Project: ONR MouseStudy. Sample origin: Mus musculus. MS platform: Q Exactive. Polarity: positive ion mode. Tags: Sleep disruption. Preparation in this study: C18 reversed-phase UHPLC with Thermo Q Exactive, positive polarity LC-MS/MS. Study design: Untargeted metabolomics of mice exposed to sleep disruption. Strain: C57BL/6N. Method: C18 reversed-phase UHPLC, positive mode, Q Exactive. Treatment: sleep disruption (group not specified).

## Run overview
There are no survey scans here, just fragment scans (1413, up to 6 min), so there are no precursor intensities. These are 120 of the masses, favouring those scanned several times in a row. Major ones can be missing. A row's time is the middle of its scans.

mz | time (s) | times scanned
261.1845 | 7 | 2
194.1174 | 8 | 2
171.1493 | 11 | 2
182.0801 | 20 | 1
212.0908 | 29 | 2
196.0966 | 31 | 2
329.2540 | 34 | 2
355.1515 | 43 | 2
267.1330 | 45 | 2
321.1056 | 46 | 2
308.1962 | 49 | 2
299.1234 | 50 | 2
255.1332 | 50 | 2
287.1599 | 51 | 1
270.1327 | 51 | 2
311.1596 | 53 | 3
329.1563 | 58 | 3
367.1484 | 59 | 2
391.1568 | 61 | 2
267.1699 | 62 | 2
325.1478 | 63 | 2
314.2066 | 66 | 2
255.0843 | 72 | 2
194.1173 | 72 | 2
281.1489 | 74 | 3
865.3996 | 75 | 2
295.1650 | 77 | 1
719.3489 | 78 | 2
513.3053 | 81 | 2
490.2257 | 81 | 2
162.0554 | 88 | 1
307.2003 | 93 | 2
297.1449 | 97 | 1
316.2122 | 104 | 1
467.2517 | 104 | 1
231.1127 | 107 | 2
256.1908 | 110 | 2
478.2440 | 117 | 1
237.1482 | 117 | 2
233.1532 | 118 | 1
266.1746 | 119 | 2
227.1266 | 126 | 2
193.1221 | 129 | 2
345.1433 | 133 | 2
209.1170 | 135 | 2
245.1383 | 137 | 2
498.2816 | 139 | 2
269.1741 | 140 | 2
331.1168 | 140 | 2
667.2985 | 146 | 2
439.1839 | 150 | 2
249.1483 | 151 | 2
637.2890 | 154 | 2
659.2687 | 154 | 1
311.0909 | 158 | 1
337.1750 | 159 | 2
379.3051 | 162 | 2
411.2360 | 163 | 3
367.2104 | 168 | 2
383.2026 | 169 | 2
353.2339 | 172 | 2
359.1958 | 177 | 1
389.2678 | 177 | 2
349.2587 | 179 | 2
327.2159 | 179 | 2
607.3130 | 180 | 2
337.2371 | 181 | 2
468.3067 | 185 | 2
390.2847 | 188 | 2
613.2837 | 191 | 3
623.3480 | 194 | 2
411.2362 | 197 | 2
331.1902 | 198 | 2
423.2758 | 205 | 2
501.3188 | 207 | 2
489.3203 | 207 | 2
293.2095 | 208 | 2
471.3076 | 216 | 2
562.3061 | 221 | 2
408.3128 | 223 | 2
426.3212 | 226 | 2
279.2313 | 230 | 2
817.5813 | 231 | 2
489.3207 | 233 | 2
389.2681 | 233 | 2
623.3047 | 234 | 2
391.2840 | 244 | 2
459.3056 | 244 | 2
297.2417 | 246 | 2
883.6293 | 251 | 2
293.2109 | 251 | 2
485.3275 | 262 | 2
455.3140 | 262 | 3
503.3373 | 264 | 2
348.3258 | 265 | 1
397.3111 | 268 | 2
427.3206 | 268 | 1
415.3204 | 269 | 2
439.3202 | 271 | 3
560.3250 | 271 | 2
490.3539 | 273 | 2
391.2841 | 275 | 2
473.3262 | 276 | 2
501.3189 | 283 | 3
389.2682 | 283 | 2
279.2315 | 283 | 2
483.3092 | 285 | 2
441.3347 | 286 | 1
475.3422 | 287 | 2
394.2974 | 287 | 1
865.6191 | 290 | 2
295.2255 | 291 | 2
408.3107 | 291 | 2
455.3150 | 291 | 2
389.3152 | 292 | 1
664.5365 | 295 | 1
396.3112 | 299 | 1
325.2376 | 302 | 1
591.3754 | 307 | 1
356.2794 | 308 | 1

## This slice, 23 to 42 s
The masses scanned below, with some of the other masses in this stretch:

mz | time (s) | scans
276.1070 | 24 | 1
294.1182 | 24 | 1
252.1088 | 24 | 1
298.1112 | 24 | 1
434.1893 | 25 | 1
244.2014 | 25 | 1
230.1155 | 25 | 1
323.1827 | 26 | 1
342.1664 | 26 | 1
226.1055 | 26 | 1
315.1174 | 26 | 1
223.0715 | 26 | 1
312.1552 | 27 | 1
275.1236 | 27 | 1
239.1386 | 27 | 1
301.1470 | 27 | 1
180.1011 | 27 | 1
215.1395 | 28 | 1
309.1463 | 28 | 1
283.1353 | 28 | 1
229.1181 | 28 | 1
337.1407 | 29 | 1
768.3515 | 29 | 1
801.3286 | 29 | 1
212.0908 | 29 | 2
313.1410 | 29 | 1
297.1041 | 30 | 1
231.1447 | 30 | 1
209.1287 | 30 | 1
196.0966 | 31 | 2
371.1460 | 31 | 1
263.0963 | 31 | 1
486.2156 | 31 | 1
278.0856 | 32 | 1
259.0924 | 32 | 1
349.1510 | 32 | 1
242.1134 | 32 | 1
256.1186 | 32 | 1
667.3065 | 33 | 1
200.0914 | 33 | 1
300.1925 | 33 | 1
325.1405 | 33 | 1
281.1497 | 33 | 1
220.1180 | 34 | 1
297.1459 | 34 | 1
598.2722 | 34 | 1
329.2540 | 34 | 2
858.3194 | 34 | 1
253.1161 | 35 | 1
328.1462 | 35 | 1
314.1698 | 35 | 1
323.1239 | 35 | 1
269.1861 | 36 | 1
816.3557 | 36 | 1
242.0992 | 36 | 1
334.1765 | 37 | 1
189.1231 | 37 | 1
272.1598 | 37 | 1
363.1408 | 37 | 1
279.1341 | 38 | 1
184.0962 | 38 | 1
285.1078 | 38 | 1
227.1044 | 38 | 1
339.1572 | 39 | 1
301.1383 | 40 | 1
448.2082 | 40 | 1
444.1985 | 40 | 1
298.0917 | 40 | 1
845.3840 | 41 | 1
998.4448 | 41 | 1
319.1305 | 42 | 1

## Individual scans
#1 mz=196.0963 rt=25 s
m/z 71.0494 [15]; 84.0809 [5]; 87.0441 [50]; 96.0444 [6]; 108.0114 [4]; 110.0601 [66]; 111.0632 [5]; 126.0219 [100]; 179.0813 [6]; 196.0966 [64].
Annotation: Fragment formulas: 110.0601 C6H8NO+, 96.0444 C5H6NO+, 87.0441 C4H7O2+, 71.0494 C4H7O+. C10H14NO3+; most likely C10H13NO3 as [M+H]+. No structure assigned. Estimated probability 0.83.

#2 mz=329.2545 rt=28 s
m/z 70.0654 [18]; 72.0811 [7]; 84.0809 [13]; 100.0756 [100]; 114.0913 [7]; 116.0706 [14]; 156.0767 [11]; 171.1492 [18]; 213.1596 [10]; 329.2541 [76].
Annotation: C16H33N4O3+; most likely C16H32N4O3 as [M+H]+. No structure assigned. Estimated probability 0.94.

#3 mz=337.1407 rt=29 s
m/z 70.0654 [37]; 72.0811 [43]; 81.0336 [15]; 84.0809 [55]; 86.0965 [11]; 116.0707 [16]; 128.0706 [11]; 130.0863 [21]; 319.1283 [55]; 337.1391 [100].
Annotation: Ion formula probably C16H21N2O6+. A better scan would help confirm this. Estimated probability 0.62.

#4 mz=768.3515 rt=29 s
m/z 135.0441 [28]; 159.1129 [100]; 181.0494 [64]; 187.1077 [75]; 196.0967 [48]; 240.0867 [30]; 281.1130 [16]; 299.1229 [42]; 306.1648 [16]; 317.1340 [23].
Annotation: Small ions: 159.1129 C7H15N2O2+.

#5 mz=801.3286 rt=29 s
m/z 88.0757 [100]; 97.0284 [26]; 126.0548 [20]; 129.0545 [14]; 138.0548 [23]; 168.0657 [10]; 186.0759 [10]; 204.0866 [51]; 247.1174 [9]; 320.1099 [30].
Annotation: Small ions: 168.0657 C8H10NO3+, 88.0757 C4H10NO+.

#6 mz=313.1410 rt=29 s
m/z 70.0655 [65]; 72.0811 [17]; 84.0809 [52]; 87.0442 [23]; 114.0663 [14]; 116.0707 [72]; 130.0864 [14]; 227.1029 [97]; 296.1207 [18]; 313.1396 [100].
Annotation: Small ions: 116.0707 C5H10NO2+, 87.0442 C4H7O2+, 84.0809 C5H10N+, 72.0811 C4H10N+, 70.0655 C4H8N+.

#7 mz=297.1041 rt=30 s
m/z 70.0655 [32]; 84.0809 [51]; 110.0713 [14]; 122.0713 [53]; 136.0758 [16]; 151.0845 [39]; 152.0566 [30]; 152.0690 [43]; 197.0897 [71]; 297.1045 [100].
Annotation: Assigned ions: 197.0897 C7H14N2NaO3+, 84.0809 C5H10N+. C11H18N2NaO6+; most likely C11H18N2O6 as [M+Na]+. No structure assigned. Estimated probability 0.89. Likely class: Carboxylic acids and derivatives.
Ranked candidates for C11H18N2O6 [M+Na]+:
CC(=O)NCCCC(NC(=O)CCC(=O)O)C(=O)O (in silico) 0.12
none of these 0.88

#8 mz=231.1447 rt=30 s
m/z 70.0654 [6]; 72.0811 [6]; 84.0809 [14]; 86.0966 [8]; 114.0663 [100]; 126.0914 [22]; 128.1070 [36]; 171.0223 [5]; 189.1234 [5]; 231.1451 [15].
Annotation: C9H19N4O3+; most likely C9H18N4O3 as [M+H]+. No structure assigned. Estimated probability 0.96. Likely class: Carboxylic acids and derivatives.

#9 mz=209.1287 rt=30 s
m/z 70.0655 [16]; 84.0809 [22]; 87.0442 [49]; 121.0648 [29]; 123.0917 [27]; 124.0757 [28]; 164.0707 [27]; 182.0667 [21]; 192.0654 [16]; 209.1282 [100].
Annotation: Ion formula probably C11H17N2O2+. Estimated probability 0.50.

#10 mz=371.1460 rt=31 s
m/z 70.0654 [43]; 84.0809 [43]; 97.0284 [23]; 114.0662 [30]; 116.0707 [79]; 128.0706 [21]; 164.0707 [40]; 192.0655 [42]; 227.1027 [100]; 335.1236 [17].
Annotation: Fragment formulas: 227.1027 C10H15N2O4+, 192.0655 C10H10NO3+, 164.0707 C9H10NO2+, 116.0707 C5H10NO2+, 84.0809 C5H10N+, 70.0654 C4H8N+. Ion formula probably C16H23N2O8+. Estimated probability 0.50.

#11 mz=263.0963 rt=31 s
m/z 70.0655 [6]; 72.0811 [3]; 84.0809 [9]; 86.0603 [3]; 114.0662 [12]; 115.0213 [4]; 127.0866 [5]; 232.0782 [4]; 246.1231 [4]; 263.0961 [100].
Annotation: Tentatively Thiochrome, CC1=C(CCO)SC2=Nc3nc(C)ncc3CN21 (C12H14N4OS, [M+H]+). The call may need more than this one scan. Estimated probability 0.53.
Ranked candidates for C12H14N4OS [M+H]+:
Thiochrome, CC1=C(CCO)SC2=Nc3nc(C)ncc3CN21 0.53
none of these 0.47

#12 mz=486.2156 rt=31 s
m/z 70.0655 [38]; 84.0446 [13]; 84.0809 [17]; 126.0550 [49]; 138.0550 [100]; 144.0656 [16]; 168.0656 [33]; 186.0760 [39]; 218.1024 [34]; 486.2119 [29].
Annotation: Ion formula probably C19H36NO13+. Estimated probability 0.59.

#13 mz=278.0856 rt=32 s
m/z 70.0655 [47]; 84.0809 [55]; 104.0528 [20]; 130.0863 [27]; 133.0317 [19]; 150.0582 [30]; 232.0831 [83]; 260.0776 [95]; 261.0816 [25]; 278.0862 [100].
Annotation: Small ions: 130.0863 C6H12NO2+, 84.0809 C5H10N+, 70.0655 C4H8N+.

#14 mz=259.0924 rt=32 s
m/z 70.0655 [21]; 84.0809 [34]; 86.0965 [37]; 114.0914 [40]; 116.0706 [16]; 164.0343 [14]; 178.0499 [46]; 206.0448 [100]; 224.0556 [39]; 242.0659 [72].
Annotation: Assigned product ions: 242.0659 C10H12NO6+, 224.0556 C10H10NO5+, 206.0448 C10H8NO4+, 178.0499 C9H8NO3+, 114.0914 C6H12NO+, 86.0965 C5H12N+. The ion is C10H15N2O6+. Estimated probability 1.00.

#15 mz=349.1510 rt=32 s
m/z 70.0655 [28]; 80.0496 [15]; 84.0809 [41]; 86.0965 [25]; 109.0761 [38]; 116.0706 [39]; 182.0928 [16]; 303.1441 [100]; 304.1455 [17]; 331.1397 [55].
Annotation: Ion formula probably C16H21N4O5+. A better scan would help confirm this. Estimated probability 0.56.

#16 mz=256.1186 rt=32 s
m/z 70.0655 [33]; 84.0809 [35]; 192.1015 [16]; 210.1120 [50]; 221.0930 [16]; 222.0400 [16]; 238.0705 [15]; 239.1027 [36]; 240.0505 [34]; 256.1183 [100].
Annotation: Ion formula probably C12H18NO5+. A better scan would help confirm this. Estimated probability 0.78.

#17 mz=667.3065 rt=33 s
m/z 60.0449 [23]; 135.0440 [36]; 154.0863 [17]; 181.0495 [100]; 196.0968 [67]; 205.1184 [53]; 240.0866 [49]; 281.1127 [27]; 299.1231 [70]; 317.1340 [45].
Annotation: Tentative formulas, best first: C32H47N2O13+, score 0.10. Small ions: 154.0863 C8H12NO2+, 60.0449 C2H6NO+.

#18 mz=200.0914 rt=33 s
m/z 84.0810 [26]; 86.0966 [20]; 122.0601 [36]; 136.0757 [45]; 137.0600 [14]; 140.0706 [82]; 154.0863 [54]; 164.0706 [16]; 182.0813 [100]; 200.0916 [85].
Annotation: The ion is C9H14NO4+. Estimated probability 1.00.

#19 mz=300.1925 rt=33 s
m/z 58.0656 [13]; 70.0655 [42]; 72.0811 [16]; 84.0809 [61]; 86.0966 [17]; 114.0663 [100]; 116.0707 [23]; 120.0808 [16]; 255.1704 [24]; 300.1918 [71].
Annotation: Ion formula probably C14H26N3O4+. A better scan would help confirm this. Estimated probability 0.72.

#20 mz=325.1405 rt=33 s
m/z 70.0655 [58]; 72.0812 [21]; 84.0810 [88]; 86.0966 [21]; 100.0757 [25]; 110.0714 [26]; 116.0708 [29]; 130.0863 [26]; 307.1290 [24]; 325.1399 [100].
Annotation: C15H21N2O6+; most likely C15H20N2O6 as [M+H]+. No structure assigned. A better scan would help confirm this. Estimated probability 0.72.

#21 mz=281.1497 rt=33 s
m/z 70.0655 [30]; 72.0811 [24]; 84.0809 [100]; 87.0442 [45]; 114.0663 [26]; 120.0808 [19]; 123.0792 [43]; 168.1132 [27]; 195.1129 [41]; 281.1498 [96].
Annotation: C14H21N2O4+; most likely C14H20N2O4 as [M+H]+. No structure assigned. Estimated probability 0.93.

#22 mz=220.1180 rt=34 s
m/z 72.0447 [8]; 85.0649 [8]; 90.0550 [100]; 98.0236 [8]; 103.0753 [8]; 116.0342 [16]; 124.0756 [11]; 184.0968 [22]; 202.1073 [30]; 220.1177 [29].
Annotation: Neutral losses: H2O (water) to 202.1073, H4O2 (two waters) to 184.0968. [M+H]+, C9H17NO5, CC(C)(CO)C(O)C(=O)NCCC(=O)O, pantothenic acid [level 2]. Compound class: Organic oxygen compounds > Organooxygen compounds.

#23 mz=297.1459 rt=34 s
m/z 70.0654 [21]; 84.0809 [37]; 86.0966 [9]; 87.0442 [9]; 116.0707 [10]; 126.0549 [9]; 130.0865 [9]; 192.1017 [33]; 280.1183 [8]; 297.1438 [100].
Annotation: Ion formula probably C14H21N2O5+. Estimated probability 0.53.

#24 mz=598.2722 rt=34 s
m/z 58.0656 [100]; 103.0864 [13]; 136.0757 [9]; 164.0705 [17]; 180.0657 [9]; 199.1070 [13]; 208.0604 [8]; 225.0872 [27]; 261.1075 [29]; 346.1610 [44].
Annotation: Small ions: 136.0757 C8H10NO+, 103.0864 C4H11N2O+, 58.0656 C3H8N+.

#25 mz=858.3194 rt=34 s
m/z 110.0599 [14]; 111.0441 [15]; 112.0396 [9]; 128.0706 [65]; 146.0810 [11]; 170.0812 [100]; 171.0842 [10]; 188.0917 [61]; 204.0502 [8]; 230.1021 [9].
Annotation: Small ions: 146.0810 C6H12NO3+, 112.0396 C5H6NO2+, 111.0441 C6H7O2+.

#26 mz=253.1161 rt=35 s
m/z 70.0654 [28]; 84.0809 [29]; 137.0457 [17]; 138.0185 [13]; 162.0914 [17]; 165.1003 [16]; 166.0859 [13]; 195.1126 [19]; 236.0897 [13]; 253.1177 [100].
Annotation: Tentative formulas, best first: C10H18N2NaO4+, score 0.24. Mass differences fit NH3 to 236.0897. Small ions: 84.0809 C5H10N+, 70.0654 C4H8N+.

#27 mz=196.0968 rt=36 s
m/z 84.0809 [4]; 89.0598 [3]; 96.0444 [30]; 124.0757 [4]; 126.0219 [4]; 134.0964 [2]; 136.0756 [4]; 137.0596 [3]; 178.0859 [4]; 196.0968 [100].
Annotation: Peaks explained: 124.0757 C7H10NO+, 96.0444 C5H6NO+. The ion is C10H14NO3+. Estimated probability 1.00.

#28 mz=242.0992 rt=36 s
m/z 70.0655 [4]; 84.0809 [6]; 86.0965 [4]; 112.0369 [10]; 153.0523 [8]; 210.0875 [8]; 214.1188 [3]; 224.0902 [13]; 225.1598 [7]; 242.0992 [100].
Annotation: Elutes with scan 22, and the two masses fit one molecule, C9H17NO5, as [M+H]+ there and [M+Na]+ here. The ion is then C9H17NNaO5+.
Ranked candidates for C9H17NO5 [M+Na]+:
pantothenic acid, CC(C)(CO)C(O)C(=O)NCCC(=O)O 0.28
none of these 0.72

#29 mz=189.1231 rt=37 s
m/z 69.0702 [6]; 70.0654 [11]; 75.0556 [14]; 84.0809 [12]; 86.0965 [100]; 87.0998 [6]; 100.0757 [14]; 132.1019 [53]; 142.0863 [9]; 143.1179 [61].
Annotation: C8H17N2O3+; most likely C8H16N2O3 as [M+H]+. No structure assigned. Estimated probability 0.93. Likely class: Carboxylic acids and derivatives.
Ranked candidates for C8H16N2O3 [M+H]+:
Gly-Ile, CCC(C)C(NC(=O)CN)C(=O)O 0.15
Gly-Leu, CC(C)CC(NC(=O)CN)C(=O)O 0.12
none of these 0.73

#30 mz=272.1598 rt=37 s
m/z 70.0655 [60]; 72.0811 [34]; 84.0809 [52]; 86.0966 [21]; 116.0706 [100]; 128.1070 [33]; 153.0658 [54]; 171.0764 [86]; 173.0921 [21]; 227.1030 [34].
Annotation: C12H22N3O4+; most likely C12H21N3O4 as [M+H]+. No structure assigned. Estimated probability 0.93. Likely class: Carboxylic acids and derivatives.
Ranked candidates for C12H21N3O4 [M+H]+:
Gly-Val-Pro, CC(C)C(NC(=O)CN)C(=O)N1CCCC1C(=O)O 0.13
CCC(C)C(NC(N)=O)C(=O)N1CCCC1C(=O)O (in silico) 0.04
none of these 0.83

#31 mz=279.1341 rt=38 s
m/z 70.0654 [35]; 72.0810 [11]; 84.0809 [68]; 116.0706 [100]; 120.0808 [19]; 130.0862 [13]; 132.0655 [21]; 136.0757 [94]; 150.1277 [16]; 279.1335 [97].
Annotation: Marker ions: 136.0757 tyrosine immonium. C14H18N2O4, [M+H]+: tyrosyl-proline or an isomer (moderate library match). c1cc(CC(N)C(=O)N2CCCC2C(=O)O)ccc1O. Compound class: Carboxylic acids and derivatives.

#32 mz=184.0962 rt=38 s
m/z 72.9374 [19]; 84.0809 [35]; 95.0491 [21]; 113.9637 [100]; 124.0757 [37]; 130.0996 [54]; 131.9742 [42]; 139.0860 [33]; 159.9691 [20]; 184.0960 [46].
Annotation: Assigned product ions: 124.0757 C7H10NO+, 95.0491 C6H7O+, 84.0809 C5H10N+. The ion is C9H14NO3+.

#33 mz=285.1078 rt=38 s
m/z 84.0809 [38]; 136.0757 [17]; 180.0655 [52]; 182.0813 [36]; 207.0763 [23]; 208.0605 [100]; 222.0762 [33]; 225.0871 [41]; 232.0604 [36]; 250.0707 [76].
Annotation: Peaks explained: 250.0707 C12H12NO5+, 208.0605 C10H10NO4+. The ion is C12H17N2O6+. Estimated probability 0.99.

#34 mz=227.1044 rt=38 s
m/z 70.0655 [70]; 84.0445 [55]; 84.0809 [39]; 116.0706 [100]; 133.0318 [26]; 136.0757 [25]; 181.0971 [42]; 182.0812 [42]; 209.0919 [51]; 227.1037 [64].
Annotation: Small ions: 136.0757 C8H10NO+, 116.0706 C5H10NO2+, 84.0809 C5H10N+, 84.0445 C4H6NO+, 70.0655 C4H8N+.

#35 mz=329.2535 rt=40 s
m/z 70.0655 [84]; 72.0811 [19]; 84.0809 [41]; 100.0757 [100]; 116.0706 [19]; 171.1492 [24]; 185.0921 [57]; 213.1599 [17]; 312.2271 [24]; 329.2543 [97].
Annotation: Fragments: 185.0921 C8H13N2O3+, 100.0757 C5H10NO+, 70.0655 C4H8N+. Ion formula probably C16H33N4O3+. Estimated probability 0.50.

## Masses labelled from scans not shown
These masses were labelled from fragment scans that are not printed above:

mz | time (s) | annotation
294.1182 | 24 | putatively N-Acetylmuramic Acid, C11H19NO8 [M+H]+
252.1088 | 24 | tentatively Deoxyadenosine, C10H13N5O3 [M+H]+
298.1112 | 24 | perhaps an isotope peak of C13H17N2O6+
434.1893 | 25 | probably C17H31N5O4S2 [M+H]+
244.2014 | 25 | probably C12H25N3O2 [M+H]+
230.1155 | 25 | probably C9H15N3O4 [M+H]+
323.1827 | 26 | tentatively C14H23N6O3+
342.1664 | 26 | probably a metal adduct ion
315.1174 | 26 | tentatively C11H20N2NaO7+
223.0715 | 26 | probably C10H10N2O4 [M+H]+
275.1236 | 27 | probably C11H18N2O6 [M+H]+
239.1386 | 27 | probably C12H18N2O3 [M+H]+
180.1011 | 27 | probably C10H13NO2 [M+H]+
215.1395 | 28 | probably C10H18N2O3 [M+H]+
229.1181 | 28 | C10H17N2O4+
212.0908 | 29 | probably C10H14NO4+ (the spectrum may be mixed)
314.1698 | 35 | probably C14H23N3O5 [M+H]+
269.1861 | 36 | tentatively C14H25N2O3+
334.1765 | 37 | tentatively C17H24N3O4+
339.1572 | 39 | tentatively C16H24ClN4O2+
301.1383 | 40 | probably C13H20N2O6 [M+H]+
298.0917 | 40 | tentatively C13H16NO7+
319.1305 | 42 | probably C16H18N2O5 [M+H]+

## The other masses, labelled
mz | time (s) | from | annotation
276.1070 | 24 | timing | probably [M+H-H2O]+ of the molecule that gives 294.1182 (putatively N-Acetylmuramic Acid)
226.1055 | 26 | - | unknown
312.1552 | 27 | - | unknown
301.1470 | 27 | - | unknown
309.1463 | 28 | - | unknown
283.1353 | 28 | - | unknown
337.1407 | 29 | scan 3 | tentatively C16H21N2O6+
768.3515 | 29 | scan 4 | unknown
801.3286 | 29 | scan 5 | unknown
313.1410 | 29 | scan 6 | unknown
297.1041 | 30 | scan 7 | probably C11H18N2O6 [M+Na]+
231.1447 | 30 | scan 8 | probably C9H18N4O3 [M+H]+
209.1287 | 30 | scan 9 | tentatively C11H17N2O2+
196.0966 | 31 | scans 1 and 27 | probably C10H13NO3 [M+H]+
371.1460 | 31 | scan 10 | tentatively C16H23N2O8+
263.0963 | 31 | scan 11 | tentatively Thiochrome, C12H14N4OS [M+H]+
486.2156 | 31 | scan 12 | tentatively C19H36NO13+
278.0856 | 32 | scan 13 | unknown
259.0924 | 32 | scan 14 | C10H15N2O6+
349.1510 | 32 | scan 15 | tentatively C16H21N4O5+
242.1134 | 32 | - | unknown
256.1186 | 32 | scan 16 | tentatively C12H18NO5+
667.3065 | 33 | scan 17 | unknown
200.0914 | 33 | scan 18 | C9H14NO4+
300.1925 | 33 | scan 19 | tentatively C14H26N3O4+
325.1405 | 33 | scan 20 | probably C15H20N2O6 [M+H]+
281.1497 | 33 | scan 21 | probably C14H20N2O4 [M+H]+
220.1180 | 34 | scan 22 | putatively pantothenic acid, C9H17NO5 [M+H]+
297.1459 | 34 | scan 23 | tentatively C14H21N2O5+
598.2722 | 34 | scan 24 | unknown
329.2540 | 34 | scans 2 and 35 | probably C16H32N4O3 [M+H]+
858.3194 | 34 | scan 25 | unknown
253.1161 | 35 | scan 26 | unknown
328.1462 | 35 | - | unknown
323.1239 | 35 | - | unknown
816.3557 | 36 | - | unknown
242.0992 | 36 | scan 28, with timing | probably [M+Na]+ of the molecule that gives 220.1180 (putatively pantothenic acid)
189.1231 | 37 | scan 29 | probably C8H16N2O3 [M+H]+
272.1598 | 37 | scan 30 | probably C12H21N3O4 [M+H]+
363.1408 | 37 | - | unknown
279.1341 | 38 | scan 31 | tentatively tyrosyl-proline or an isomer, C14H18N2O4 [M+H]+
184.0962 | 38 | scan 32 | probably C9H14NO3+
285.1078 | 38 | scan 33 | C12H17N2O6+
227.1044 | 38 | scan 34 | unknown
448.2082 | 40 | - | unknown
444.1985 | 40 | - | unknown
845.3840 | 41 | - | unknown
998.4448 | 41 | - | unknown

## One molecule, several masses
- At 24 s, 2 masses probably come from one molecule, putatively N-Acetylmuramic Acid (C11H19NO8): 294.1182 [M+H]+ and 276.1070 [M+H-H2O]+.
- At 34 s, 2 masses probably come from one molecule, putatively pantothenic acid (C9H17NO5): 220.1180 [M+H]+ and 242.0992 [M+Na]+.